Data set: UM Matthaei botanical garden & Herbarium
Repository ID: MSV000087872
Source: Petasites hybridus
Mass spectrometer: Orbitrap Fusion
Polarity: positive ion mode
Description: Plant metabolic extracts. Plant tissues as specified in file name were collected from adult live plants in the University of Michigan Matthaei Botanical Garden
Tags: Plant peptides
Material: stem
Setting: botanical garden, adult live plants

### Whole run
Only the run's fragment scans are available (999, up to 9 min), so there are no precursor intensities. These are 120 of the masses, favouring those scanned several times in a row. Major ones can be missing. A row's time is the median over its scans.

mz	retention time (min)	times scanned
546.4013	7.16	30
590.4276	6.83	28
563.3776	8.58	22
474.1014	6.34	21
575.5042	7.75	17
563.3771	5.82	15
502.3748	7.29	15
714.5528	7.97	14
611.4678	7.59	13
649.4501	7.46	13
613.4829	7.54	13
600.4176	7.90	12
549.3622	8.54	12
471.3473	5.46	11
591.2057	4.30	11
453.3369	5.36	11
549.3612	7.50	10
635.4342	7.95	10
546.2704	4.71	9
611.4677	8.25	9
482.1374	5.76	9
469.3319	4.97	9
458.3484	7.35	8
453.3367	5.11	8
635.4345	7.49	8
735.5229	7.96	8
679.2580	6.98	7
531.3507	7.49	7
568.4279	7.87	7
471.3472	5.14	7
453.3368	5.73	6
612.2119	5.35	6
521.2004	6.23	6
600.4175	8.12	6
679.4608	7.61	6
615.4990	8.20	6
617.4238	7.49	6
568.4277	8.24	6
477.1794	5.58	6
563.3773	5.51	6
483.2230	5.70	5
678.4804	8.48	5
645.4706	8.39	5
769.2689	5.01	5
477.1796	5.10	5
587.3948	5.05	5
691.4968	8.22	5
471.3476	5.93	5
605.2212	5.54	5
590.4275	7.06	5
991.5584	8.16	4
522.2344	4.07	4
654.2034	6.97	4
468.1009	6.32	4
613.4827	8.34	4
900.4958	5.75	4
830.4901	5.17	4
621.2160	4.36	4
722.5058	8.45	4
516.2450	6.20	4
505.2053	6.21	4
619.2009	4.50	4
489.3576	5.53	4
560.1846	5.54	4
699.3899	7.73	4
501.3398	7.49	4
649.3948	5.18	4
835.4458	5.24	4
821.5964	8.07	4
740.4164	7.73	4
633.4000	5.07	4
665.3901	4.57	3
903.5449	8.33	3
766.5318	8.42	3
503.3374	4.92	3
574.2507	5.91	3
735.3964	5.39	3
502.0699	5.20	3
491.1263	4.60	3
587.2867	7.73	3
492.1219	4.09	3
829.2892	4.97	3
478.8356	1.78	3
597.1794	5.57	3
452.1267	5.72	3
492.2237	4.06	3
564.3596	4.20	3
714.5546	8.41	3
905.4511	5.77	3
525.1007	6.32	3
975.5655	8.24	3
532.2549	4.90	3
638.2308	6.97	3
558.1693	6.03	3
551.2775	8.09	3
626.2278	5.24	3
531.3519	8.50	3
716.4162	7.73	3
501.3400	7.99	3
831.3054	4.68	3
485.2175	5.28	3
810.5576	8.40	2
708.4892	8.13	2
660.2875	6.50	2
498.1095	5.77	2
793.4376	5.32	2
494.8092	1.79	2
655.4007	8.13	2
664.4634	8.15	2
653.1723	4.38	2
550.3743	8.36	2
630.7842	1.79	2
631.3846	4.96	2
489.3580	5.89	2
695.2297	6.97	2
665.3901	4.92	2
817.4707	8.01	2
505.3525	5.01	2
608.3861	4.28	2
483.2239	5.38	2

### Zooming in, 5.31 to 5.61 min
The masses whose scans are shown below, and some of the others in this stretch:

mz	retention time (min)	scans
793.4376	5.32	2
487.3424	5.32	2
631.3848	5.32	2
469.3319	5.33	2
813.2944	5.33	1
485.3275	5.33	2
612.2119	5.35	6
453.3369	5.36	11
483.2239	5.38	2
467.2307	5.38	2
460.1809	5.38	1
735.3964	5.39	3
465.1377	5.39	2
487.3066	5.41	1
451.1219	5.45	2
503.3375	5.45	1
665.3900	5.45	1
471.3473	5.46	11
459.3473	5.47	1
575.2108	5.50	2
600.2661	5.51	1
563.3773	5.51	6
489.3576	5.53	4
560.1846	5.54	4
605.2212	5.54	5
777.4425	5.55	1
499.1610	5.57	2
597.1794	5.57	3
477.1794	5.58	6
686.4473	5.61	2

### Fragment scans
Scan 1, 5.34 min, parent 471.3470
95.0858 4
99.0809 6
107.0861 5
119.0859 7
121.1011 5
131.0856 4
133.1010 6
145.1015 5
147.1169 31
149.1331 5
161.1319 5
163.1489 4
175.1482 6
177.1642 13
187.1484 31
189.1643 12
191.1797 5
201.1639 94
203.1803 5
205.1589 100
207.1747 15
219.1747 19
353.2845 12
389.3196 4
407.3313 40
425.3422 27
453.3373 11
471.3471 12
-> Composition C30H47O4+; not identified further. (p = 1.00). Class: Prenol lipids.
Annotated peaks:
  m/z 95.0858 C7H11+
  m/z 99.0809 C6H11O+
  m/z 107.0861 C8H11+
  m/z 119.0859 C9H11+
  m/z 121.1011 C9H13+
  m/z 131.0856 C10H11+
  m/z 133.1010 C10H13+
  m/z 145.1015 C11H13+
  m/z 147.1169 C11H15+
  m/z 149.1331 C11H17+
  m/z 161.1319 C12H17+
  m/z 163.1489 C12H19+
  m/z 175.1482 C13H19+
  m/z 177.1642 C13H21+
  m/z 187.1484 C14H19+
  m/z 189.1643 C14H21+
  m/z 191.1797 C14H23+
  m/z 201.1639 C15H21+
  m/z 203.1803 C15H23+
  m/z 205.1589 C14H21O+
  m/z 207.1747 C14H23O+
  m/z 219.1747 C15H23O+
  m/z 353.2845 C25H37O+ loss of C5H10O3
  m/z 389.3196 C29H41+
  m/z 407.3313 C29H43O+ loss of CH2O2 + H2O
  m/z 425.3422 C29H45O2+ loss of CH2O2
  m/z 453.3373 C30H45O3+ loss of H2O
  m/z 471.3471 C30H47O4+ (precursor)

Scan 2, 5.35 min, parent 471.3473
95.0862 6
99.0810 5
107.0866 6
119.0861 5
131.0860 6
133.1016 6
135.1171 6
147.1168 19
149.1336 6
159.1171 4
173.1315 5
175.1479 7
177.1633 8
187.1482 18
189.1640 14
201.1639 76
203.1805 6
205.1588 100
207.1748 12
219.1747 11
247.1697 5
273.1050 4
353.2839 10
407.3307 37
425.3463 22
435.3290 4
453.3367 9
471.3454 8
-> Composition C30H47O4+; not identified further. (p = 1.00).
Annotated peaks:
  m/z 95.0862 C7H11+
  m/z 99.0810 C6H11O+
  m/z 107.0866 C8H11+
  m/z 119.0861 C9H11+
  m/z 131.0860 C10H11+
  m/z 133.1016 C10H13+
  m/z 135.1171 C10H15+
  m/z 147.1168 C11H15+
  m/z 149.1336 C11H17+
  m/z 159.1171 C12H15+
  m/z 175.1479 C13H19+
  m/z 177.1633 C13H21+
  m/z 187.1482 C14H19+
  m/z 189.1640 C14H21+
  m/z 201.1639 C15H21+
  m/z 203.1805 C15H23+
  m/z 205.1588 C14H21O+
  m/z 207.1748 C14H23O+
  m/z 219.1747 C15H23O+
  m/z 247.1697 C16H23O2+
  m/z 353.2839 C25H37O+ loss of C5H10O3
  m/z 407.3307 C29H43O+ loss of CH2O2 + H2O
  m/z 453.3367 C30H45O3+ loss of H2O
  m/z 471.3454 C30H47O4+ (precursor)

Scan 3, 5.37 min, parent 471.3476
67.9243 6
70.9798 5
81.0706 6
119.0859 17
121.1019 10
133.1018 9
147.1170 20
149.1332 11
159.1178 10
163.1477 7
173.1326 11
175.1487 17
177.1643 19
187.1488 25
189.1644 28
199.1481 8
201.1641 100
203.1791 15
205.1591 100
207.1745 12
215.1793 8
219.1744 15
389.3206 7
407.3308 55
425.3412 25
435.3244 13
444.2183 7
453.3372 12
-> Composition C30H47O4+; not identified further. (p = 1.00).
Annotated peaks:
  m/z 81.0706 C6H9+
  m/z 119.0859 C9H11+
  m/z 121.1019 C9H13+
  m/z 133.1018 C10H13+
  m/z 147.1170 C11H15+
  m/z 149.1332 C11H17+
  m/z 159.1178 C12H15+
  m/z 163.1477 C12H19+
  m/z 173.1326 C13H17+
  m/z 175.1487 C13H19+
  m/z 177.1643 C13H21+
  m/z 187.1488 C14H19+
  m/z 189.1644 C14H21+
  m/z 199.1481 C15H19+
  m/z 201.1641 C15H21+
  m/z 203.1791 C15H23+
  m/z 205.1591 C14H21O+
  m/z 207.1745 C14H23O+
  m/z 215.1793 C16H23+
  m/z 219.1744 C15H23O+
  m/z 389.3206 C29H41+
  m/z 407.3308 C29H43O+ loss of CH2O2 + H2O
  m/z 425.3412 C29H45O2+ loss of CH2O2
  m/z 435.3244 C30H43O2+ loss of 2 H2O
  m/z 453.3372 C30H45O3+ loss of H2O

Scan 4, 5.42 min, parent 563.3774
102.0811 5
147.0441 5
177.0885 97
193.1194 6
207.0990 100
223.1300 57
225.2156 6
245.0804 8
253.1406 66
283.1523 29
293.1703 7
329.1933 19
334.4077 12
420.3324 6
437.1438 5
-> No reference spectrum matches. Candidate ion formulas, none certain: C27H56NaO10+, score 0.27.

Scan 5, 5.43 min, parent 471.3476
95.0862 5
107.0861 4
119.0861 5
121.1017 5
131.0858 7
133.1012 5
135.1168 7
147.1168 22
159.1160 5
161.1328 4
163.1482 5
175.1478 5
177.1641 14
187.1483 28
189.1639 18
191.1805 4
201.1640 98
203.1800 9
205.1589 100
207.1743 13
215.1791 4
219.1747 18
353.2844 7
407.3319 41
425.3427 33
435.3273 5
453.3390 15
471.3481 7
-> Composition C30H47O4+; not identified further. (p = 1.00). Class: Prenol lipids.
Annotated peaks:
  m/z 95.0862 C7H11+
  m/z 119.0861 C9H11+
  m/z 121.1017 C9H13+
  m/z 131.0858 C10H11+
  m/z 133.1012 C10H13+
  m/z 135.1168 C10H15+
  m/z 147.1168 C11H15+
  m/z 159.1160 C12H15+
  m/z 161.1328 C12H17+
  m/z 163.1482 C12H19+
  m/z 175.1478 C13H19+
  m/z 177.1641 C13H21+
  m/z 187.1483 C14H19+
  m/z 189.1639 C14H21+
  m/z 201.1640 C15H21+
  m/z 203.1800 C15H23+
  m/z 205.1589 C14H21O+
  m/z 207.1743 C14H23O+
  m/z 215.1791 C16H23+
  m/z 219.1747 C15H23O+
  m/z 353.2844 C25H37O+ loss of C5H10O3
  m/z 407.3319 C29H43O+ loss of CH2O2 + H2O
  m/z 425.3427 C29H45O2+ loss of CH2O2
  m/z 435.3273 C30H43O2+ loss of 2 H2O
  m/z 453.3390 C30H45O3+ loss of H2O
  m/z 471.3481 C30H47O4+ (precursor)

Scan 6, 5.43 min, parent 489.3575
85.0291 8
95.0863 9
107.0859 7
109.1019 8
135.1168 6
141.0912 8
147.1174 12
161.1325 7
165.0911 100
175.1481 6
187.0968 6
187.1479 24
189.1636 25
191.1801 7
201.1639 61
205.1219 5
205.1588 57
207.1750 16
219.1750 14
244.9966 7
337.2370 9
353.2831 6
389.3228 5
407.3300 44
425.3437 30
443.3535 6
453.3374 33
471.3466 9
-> Composition C30H49O5+; not identified further. (p = 1.00). Class: Prenol lipids.
Annotated peaks:
  m/z 85.0291 C4H5O2+
  m/z 95.0863 C7H11+
  m/z 107.0859 C8H11+
  m/z 109.1019 C8H13+
  m/z 135.1168 C10H15+
  m/z 141.0912 C8H13O2+
  m/z 147.1174 C11H15+
  m/z 161.1325 C12H17+
  m/z 165.0911 C10H13O2+
  m/z 175.1481 C13H19+
  m/z 187.0968 C9H15O4+
  m/z 187.1479 C14H19+
  m/z 189.1636 C14H21+
  m/z 191.1801 C14H23+
  m/z 201.1639 C15H21+
  m/z 205.1219 C13H17O2+
  m/z 205.1588 C14H21O+
  m/z 207.1750 C14H23O+
  m/z 219.1750 C15H23O+
  m/z 337.2370 C20H33O4+ loss of C10H16O
  m/z 353.2831 C25H37O+ loss of C5H12O4
  m/z 407.3300 C29H43O+
  m/z 425.3437 C29H45O2+ loss of CH2O2 + H2O
  m/z 443.3535 C29H47O3+ loss of CH2O2
  m/z 453.3374 C30H45O3+ loss of 2 H2O
  m/z 471.3466 C30H47O4+ loss of H2O

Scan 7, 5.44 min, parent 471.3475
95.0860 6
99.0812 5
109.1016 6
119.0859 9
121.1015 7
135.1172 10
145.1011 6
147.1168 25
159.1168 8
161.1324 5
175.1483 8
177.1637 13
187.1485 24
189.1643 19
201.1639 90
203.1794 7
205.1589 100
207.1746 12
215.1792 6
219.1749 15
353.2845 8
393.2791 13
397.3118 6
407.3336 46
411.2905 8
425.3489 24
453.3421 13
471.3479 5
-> Composition C30H47O4+; not identified further. (p = 1.00).
Annotated peaks:
  m/z 95.0860 C7H11+
  m/z 99.0812 C6H11O+
  m/z 109.1016 C8H13+
  m/z 119.0859 C9H11+
  m/z 121.1015 C9H13+
  m/z 135.1172 C10H15+
  m/z 145.1011 C11H13+
  m/z 147.1168 C11H15+
  m/z 159.1168 C12H15+
  m/z 161.1324 C12H17+
  m/z 175.1483 C13H19+
  m/z 177.1637 C13H21+
  m/z 187.1485 C14H19+
  m/z 189.1643 C14H21+
  m/z 201.1639 C15H21+
  m/z 203.1794 C15H23+
  m/z 205.1589 C14H21O+
  m/z 207.1746 C14H23O+
  m/z 215.1792 C16H23+
  m/z 219.1749 C15H23O+
  m/z 353.2845 C25H37O+ loss of C5H10O3
  m/z 393.2791 C27H37O2+
  m/z 397.3118 C27H41O2+ loss of C3H6O2
  m/z 411.2905 C27H39O3+ loss of C3H8O
  m/z 471.3479 C30H47O4+ (precursor)

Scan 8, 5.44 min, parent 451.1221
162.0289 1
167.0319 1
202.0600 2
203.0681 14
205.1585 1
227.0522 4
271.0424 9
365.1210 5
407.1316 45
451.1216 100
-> C19H24NaO11+; most likely C19H24O11 as [M+Na]+. No structure assigned. (p = 0.96).
Annotated peaks:
  m/z 203.0681 C10H12NaO3+
  m/z 227.0522 C8H12NaO6+
  m/z 271.0424 C9H12NaO8+ loss of C10H12O3
  m/z 365.1210 C16H22NaO8+ loss of C3H2O3
  m/z 407.1316 C18H24NaO9+ loss of CO2
  m/z 451.1216 C19H24NaO11+ (precursor)

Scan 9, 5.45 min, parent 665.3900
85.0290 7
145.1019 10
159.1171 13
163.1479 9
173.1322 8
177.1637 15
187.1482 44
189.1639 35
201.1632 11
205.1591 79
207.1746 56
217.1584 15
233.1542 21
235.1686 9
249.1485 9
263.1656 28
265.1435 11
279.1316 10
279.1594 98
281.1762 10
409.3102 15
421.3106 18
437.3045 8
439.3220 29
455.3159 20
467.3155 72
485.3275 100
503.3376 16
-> C36H57O11+; most likely C36H56O11 as [M+H]+. No structure assigned. (p = 0.91).
Annotated peaks:
  m/z 85.0290 C4H5O2+
  m/z 145.1019 C11H13+
  m/z 159.1171 C12H15+
  m/z 163.1479 C12H19+
  m/z 173.1322 C13H17+
  m/z 177.1637 C13H21+
  m/z 187.1482 C14H19+
  m/z 189.1639 C14H21+
  m/z 201.1632 C15H21+
  m/z 205.1591 C14H21O+
  m/z 207.1746 C14H23O+
  m/z 217.1584 C15H21O+
  m/z 233.1542 C15H21O2+
  m/z 235.1686 C15H23O2+
  m/z 249.1485 C15H21O3+
  m/z 263.1656 C16H23O3+
  m/z 265.1435 C15H21O4+
  m/z 279.1594 C16H23O4+
  m/z 281.1762 C16H25O4+
  m/z 409.3102 C28H41O2+
  m/z 421.3106 C29H41O2+
  m/z 437.3045 C29H41O3+
  m/z 439.3220 C29H43O3+
  m/z 455.3159 C29H43O4+
  m/z 467.3155 C30H43O4+ loss of C6H14O7
  m/z 485.3275 C30H45O5+ loss of C6H12O6
  m/z 503.3376 C30H47O6+ loss of C6H10O5

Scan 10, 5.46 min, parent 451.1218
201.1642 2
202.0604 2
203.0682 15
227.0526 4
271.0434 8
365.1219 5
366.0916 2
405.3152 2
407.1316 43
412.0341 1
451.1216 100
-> C19H24NaO11+; most likely C19H24O11 as [M+Na]+. No structure assigned. (p = 0.96).
Annotated peaks:
  m/z 201.1642 C15H21+
  m/z 203.0682 C10H12NaO3+
  m/z 227.0526 C8H12NaO6+
  m/z 271.0434 C9H12NaO8+ loss of C10H12O3
  m/z 365.1219 C16H22NaO8+ loss of C3H2O3
  m/z 407.1316 C18H24NaO9+ loss of CO2
  m/z 451.1216 C19H24NaO11+ (precursor)

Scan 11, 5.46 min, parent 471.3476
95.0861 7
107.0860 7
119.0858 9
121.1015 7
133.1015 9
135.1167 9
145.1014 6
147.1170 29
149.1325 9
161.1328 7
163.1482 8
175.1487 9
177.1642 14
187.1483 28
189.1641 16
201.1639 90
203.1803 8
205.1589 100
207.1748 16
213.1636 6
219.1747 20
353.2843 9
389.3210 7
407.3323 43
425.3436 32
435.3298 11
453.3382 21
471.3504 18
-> Composition C30H47O4+; not identified further. (p = 1.00).
Annotated peaks:
  m/z 95.0861 C7H11+
  m/z 107.0860 C8H11+
  m/z 119.0858 C9H11+
  m/z 121.1015 C9H13+
  m/z 133.1015 C10H13+
  m/z 135.1167 C10H15+
  m/z 145.1014 C11H13+
  m/z 147.1170 C11H15+
  m/z 149.1325 C11H17+
  m/z 161.1328 C12H17+
  m/z 163.1482 C12H19+
  m/z 175.1487 C13H19+
  m/z 177.1642 C13H21+
  m/z 187.1483 C14H19+
  m/z 189.1641 C14H21+
  m/z 201.1639 C15H21+
  m/z 203.1803 C15H23+
  m/z 205.1589 C14H21O+
  m/z 207.1748 C14H23O+
  m/z 213.1636 C16H21+
  m/z 219.1747 C15H23O+
  m/z 353.2843 C25H37O+ loss of C5H10O3
  m/z 389.3210 C29H41+
  m/z 407.3323 C29H43O+ loss of CH2O2 + H2O
  m/z 425.3436 C29H45O2+ loss of CH2O2
  m/z 453.3382 C30H45O3+ loss of H2O
  m/z 471.3504 C30H47O4+ (precursor)

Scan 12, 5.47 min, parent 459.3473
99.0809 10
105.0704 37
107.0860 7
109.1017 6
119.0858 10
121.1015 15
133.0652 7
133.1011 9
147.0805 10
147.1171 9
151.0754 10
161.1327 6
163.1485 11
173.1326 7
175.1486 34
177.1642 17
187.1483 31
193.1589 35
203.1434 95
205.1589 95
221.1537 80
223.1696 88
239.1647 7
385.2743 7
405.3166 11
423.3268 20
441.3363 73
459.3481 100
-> Composition C29H47O4+; not identified further. (p = 1.00).
Annotated peaks:
  m/z 99.0809 C6H11O+
  m/z 105.0704 C8H9+
  m/z 107.0860 C8H11+
  m/z 109.1017 C8H13+
  m/z 119.0858 C9H11+
  m/z 121.1015 C9H13+
  m/z 133.0652 C9H9O+
  m/z 133.1011 C10H13+
  m/z 147.0805 C10H11O+
  m/z 147.1171 C11H15+
  m/z 151.0754 C9H11O2+
  m/z 161.1327 C12H17+
  m/z 163.1485 C12H19+
  m/z 173.1326 C13H17+
  m/z 175.1486 C13H19+
  m/z 177.1642 C13H21+
  m/z 187.1483 C14H19+
  m/z 193.1589 C13H21O+
  m/z 203.1434 C14H19O+
  m/z 205.1589 C14H21O+
  m/z 221.1537 C14H21O2+
  m/z 223.1696 C14H23O2+
  m/z 239.1647 C14H23O3+
  m/z 385.2743 C25H37O3+ loss of C4H10O
  m/z 405.3166 C29H41O+ loss of 3 H2O
  m/z 423.3268 C29H43O2+ loss of 2 H2O
  m/z 441.3363 C29H45O3+ loss of H2O
  m/z 459.3481 C29H47O4+ (precursor)

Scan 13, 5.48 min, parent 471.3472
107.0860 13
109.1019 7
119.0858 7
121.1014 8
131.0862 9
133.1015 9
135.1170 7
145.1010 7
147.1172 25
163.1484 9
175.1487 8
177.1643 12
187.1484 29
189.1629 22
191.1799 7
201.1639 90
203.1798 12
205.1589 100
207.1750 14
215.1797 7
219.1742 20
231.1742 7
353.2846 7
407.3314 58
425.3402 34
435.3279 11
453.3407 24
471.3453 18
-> Composition C30H47O4+; not identified further. (p = 1.00).
Annotated peaks:
  m/z 107.0860 C8H11+
  m/z 109.1019 C8H13+
  m/z 119.0858 C9H11+
  m/z 121.1014 C9H13+
  m/z 131.0862 C10H11+
  m/z 133.1015 C10H13+
  m/z 135.1170 C10H15+
  m/z 145.1010 C11H13+
  m/z 147.1172 C11H15+
  m/z 163.1484 C12H19+
  m/z 175.1487 C13H19+
  m/z 177.1643 C13H21+
  m/z 187.1484 C14H19+
  m/z 191.1799 C14H23+
  m/z 201.1639 C15H21+
  m/z 203.1798 C15H23+
  m/z 205.1589 C14H21O+
  m/z 207.1750 C14H23O+
  m/z 215.1797 C16H23+
  m/z 219.1742 C15H23O+
  m/z 231.1742 C16H23O+
  m/z 353.2846 C25H37O+ loss of C5H10O3
  m/z 407.3314 C29H43O+ loss of CH2O2 + H2O
  m/z 425.3402 C29H45O2+ loss of CH2O2
  m/z 435.3279 C30H43O2+ loss of 2 H2O
  m/z 471.3453 C30H47O4+ (precursor)

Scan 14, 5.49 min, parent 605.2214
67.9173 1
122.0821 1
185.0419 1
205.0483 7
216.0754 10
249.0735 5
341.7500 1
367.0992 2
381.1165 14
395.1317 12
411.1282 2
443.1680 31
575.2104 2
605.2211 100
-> C28H38NaO13+; most likely C28H38O13 as [M+Na]+. No structure assigned. (p = 0.99).
Chance of each structure for C28H38O13 [M+Na]+:
  C=CCc1cc(OC)c(OC(CO)C(O)c2cc(OC)c(OC3OC(CO)C(O)C(O)C3O)c(OC)c2)c(OC)c1 (in silico): 0.11
  none of these: 0.89
Annotated peaks:
  m/z 185.0419 C6H10NaO5+
  m/z 205.0483 C9H10NaO4+
  m/z 216.0754 C11H13NaO3+•
  m/z 249.0735 C11H14NaO5+
  m/z 367.0992 C15H20NaO9+
  m/z 395.1317 C17H24NaO9+
  m/z 443.1680 C22H28NaO8+ loss of C6H10O5
  m/z 575.2104 C27H36NaO12+ loss of CH2O
  m/z 605.2211 C28H38NaO13+ (precursor)

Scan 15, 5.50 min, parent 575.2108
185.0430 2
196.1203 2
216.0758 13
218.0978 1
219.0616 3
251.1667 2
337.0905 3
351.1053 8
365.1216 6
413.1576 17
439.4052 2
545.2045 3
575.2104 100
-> C27H36NaO12+; most likely C27H36O12 as [M+Na]+. No structure assigned. (p = 0.92). Class: Lignan glycosides.
Chance of each structure for C27H36O12 [M+Na]+:
  C=CCc1cc(OC)c(OC(CO)C(O)c2ccc(OC3OC(CO)C(O)C(O)C3O)c(OC)c2)c(OC)c1 (in silico): 0.17
  COCC=Cc1ccc(OC(CO)C(O)c2ccc(OC3OC(CO)C(O)C(O)C3O)c(OC)c2)c(OC)c1: 0.13
  none of these: 0.70
Annotated peaks:
  m/z 185.0430 C6H10NaO5+
  m/z 216.0758 C11H13NaO3+•
  m/z 351.1053 C15H20NaO8+
  m/z 413.1576 C21H26NaO7+ loss of C6H10O5
  m/z 575.2104 C27H36NaO12+ (precursor)

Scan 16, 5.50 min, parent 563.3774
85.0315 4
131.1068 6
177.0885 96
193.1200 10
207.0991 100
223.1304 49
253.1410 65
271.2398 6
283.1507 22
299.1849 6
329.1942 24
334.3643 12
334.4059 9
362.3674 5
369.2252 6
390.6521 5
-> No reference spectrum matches. Candidate ion formulas, none certain: C27H56NaO10+, score 0.31. Low-mass fragments fit 131.1068 C7H15O2+.

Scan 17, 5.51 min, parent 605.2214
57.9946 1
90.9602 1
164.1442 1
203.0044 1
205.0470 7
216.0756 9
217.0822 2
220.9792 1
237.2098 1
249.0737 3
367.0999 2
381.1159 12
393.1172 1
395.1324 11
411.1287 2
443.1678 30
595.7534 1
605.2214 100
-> C28H38NaO13+; most likely C28H38O13 as [M+Na]+. No structure assigned. (p = 0.99).
Chance of each structure for C28H38O13 [M+Na]+:
  C=CCc1cc(OC)c(OC(CO)C(O)c2cc(OC)c(OC3OC(CO)C(O)C(O)C3O)c(OC)c2)c(OC)c1 (in silico): 0.11
  none of these: 0.89
Annotated peaks:
  m/z 205.0470 C9H10NaO4+
  m/z 216.0756 C11H13NaO3+•
  m/z 249.0737 C11H14NaO5+
  m/z 367.0999 C15H20NaO9+
  m/z 381.1159 C16H22NaO9+
  m/z 443.1678 C22H28NaO8+ loss of C6H10O5
  m/z 605.2214 C28H38NaO13+ (precursor)

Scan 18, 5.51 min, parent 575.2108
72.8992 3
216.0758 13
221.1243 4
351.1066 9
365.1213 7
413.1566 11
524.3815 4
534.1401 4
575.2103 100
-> C27H36NaO12+; most likely C27H36O12 as [M+Na]+. No structure assigned. (p = 0.91).
Chance of each structure for C27H36O12 [M+Na]+:
  C=CCc1cc(OC)c(OC(CO)C(O)c2ccc(OC3OC(CO)C(O)C(O)C3O)c(OC)c2)c(OC)c1 (in silico): 0.17
  COCC=Cc1ccc(OC(CO)C(O)c2ccc(OC3OC(CO)C(O)C(O)C3O)c(OC)c2)c(OC)c1: 0.13
  none of these: 0.70
Annotated peaks:
  m/z 216.0758 C11H13NaO3+•
  m/z 365.1213 C16H22NaO8+
  m/z 413.1566 C21H26NaO7+ loss of C6H10O5
  m/z 575.2103 C27H36NaO12+ (precursor)

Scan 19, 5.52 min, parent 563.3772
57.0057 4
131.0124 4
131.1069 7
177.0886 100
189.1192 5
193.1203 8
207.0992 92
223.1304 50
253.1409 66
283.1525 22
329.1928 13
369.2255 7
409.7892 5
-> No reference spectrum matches. Candidate ion formulas, none certain: C27H56NaO10+, score 0.48. Low-mass fragments fit 131.1069 C7H15O2+.

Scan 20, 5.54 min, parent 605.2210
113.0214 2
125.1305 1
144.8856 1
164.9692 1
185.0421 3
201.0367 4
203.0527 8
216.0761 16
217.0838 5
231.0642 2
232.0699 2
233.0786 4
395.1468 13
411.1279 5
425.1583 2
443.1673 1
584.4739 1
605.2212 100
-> C28H38NaO13+; most likely C28H38O13 as [M+Na]+. No structure assigned. (p = 0.97).
Chance of each structure for C28H38O13 [M+Na]+:
  CC=Cc1cc(OC)c(OC(CO)C(OC2OC(CO)C(O)C(O)C2O)c2cc(OC)c(O)c(OC)c2)c(OC)c1 (in silico): 0.13
  none of these: 0.87
Annotated peaks:
  m/z 113.0214 C3H6NaO3+
  m/z 185.0421 C6H10NaO5+
  m/z 201.0367 C6H10NaO6+
  m/z 203.0527 C6H12NaO6+
  m/z 216.0761 C11H13NaO3+•
  m/z 217.0838 C11H14NaO3+
  m/z 232.0699 C11H13NaO4+•
  m/z 233.0786 C11H14NaO4+
  m/z 395.1468 C21H24NaO6+
  m/z 425.1583 C22H26NaO7+ loss of C6H12O6
  m/z 443.1673 C22H28NaO8+ loss of C6H10O5
  m/z 605.2212 C28H38NaO13+ (precursor)

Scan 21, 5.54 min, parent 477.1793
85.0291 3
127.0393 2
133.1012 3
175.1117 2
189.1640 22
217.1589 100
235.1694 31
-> Best ion formula, uncertain: C21H33O10S+. (p = 0.75).
Annotated peaks:
  m/z 189.1640 C14H21+
  m/z 217.1589 C15H21O+
  m/z 235.1694 C15H23O2+

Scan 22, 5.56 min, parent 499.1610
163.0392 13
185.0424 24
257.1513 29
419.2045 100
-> Best ion formula, uncertain: C21H32NaO10S+. (p = 0.67).
Annotated peaks:
  m/z 163.0392 C9H7O3+
  m/z 257.1513 C15H22NaO2+
  m/z 419.2045 C21H32NaO7+ loss of SO3

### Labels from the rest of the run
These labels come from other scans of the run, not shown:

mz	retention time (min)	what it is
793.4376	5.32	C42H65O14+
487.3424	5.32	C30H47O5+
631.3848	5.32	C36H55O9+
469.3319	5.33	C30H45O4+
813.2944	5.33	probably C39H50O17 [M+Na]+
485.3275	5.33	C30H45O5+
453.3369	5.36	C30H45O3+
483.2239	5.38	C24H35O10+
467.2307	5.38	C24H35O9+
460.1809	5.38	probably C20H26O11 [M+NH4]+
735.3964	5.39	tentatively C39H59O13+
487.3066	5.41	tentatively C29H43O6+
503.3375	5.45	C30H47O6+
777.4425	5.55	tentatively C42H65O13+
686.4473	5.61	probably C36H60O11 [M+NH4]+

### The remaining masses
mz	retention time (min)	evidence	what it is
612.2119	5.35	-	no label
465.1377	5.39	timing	probably [M+Na]+ of the molecule that gives 460.1809 (C20H26O11)
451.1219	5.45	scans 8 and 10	probably C19H24O11 [M+Na]+
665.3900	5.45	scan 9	probably C36H56O11 [M+H]+
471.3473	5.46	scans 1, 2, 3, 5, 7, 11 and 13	C30H47O4+
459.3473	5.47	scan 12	C29H47O4+
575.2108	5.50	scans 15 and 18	probably C27H36O12 [M+Na]+
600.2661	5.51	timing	probably [M+NH4]+ of the molecule that gives 605.2212 (C28H38O13)
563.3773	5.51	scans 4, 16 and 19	no label
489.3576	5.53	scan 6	C30H49O5+
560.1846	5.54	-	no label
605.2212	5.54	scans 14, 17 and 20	probably C28H38O13 [M+Na]+
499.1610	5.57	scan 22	tentatively C21H32NaO10S+
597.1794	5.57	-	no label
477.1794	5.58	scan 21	tentatively C21H33O10S+

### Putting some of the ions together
- At 5.38 min, 2 masses probably come from one molecule, C20H26O11: 460.1809 [M+NH4]+ and 465.1377 [M+Na]+.
- At 5.54 min, 2 masses probably come from one molecule, C28H38O13: 605.2212 [M+Na]+ and 600.2661 [M+NH4]+.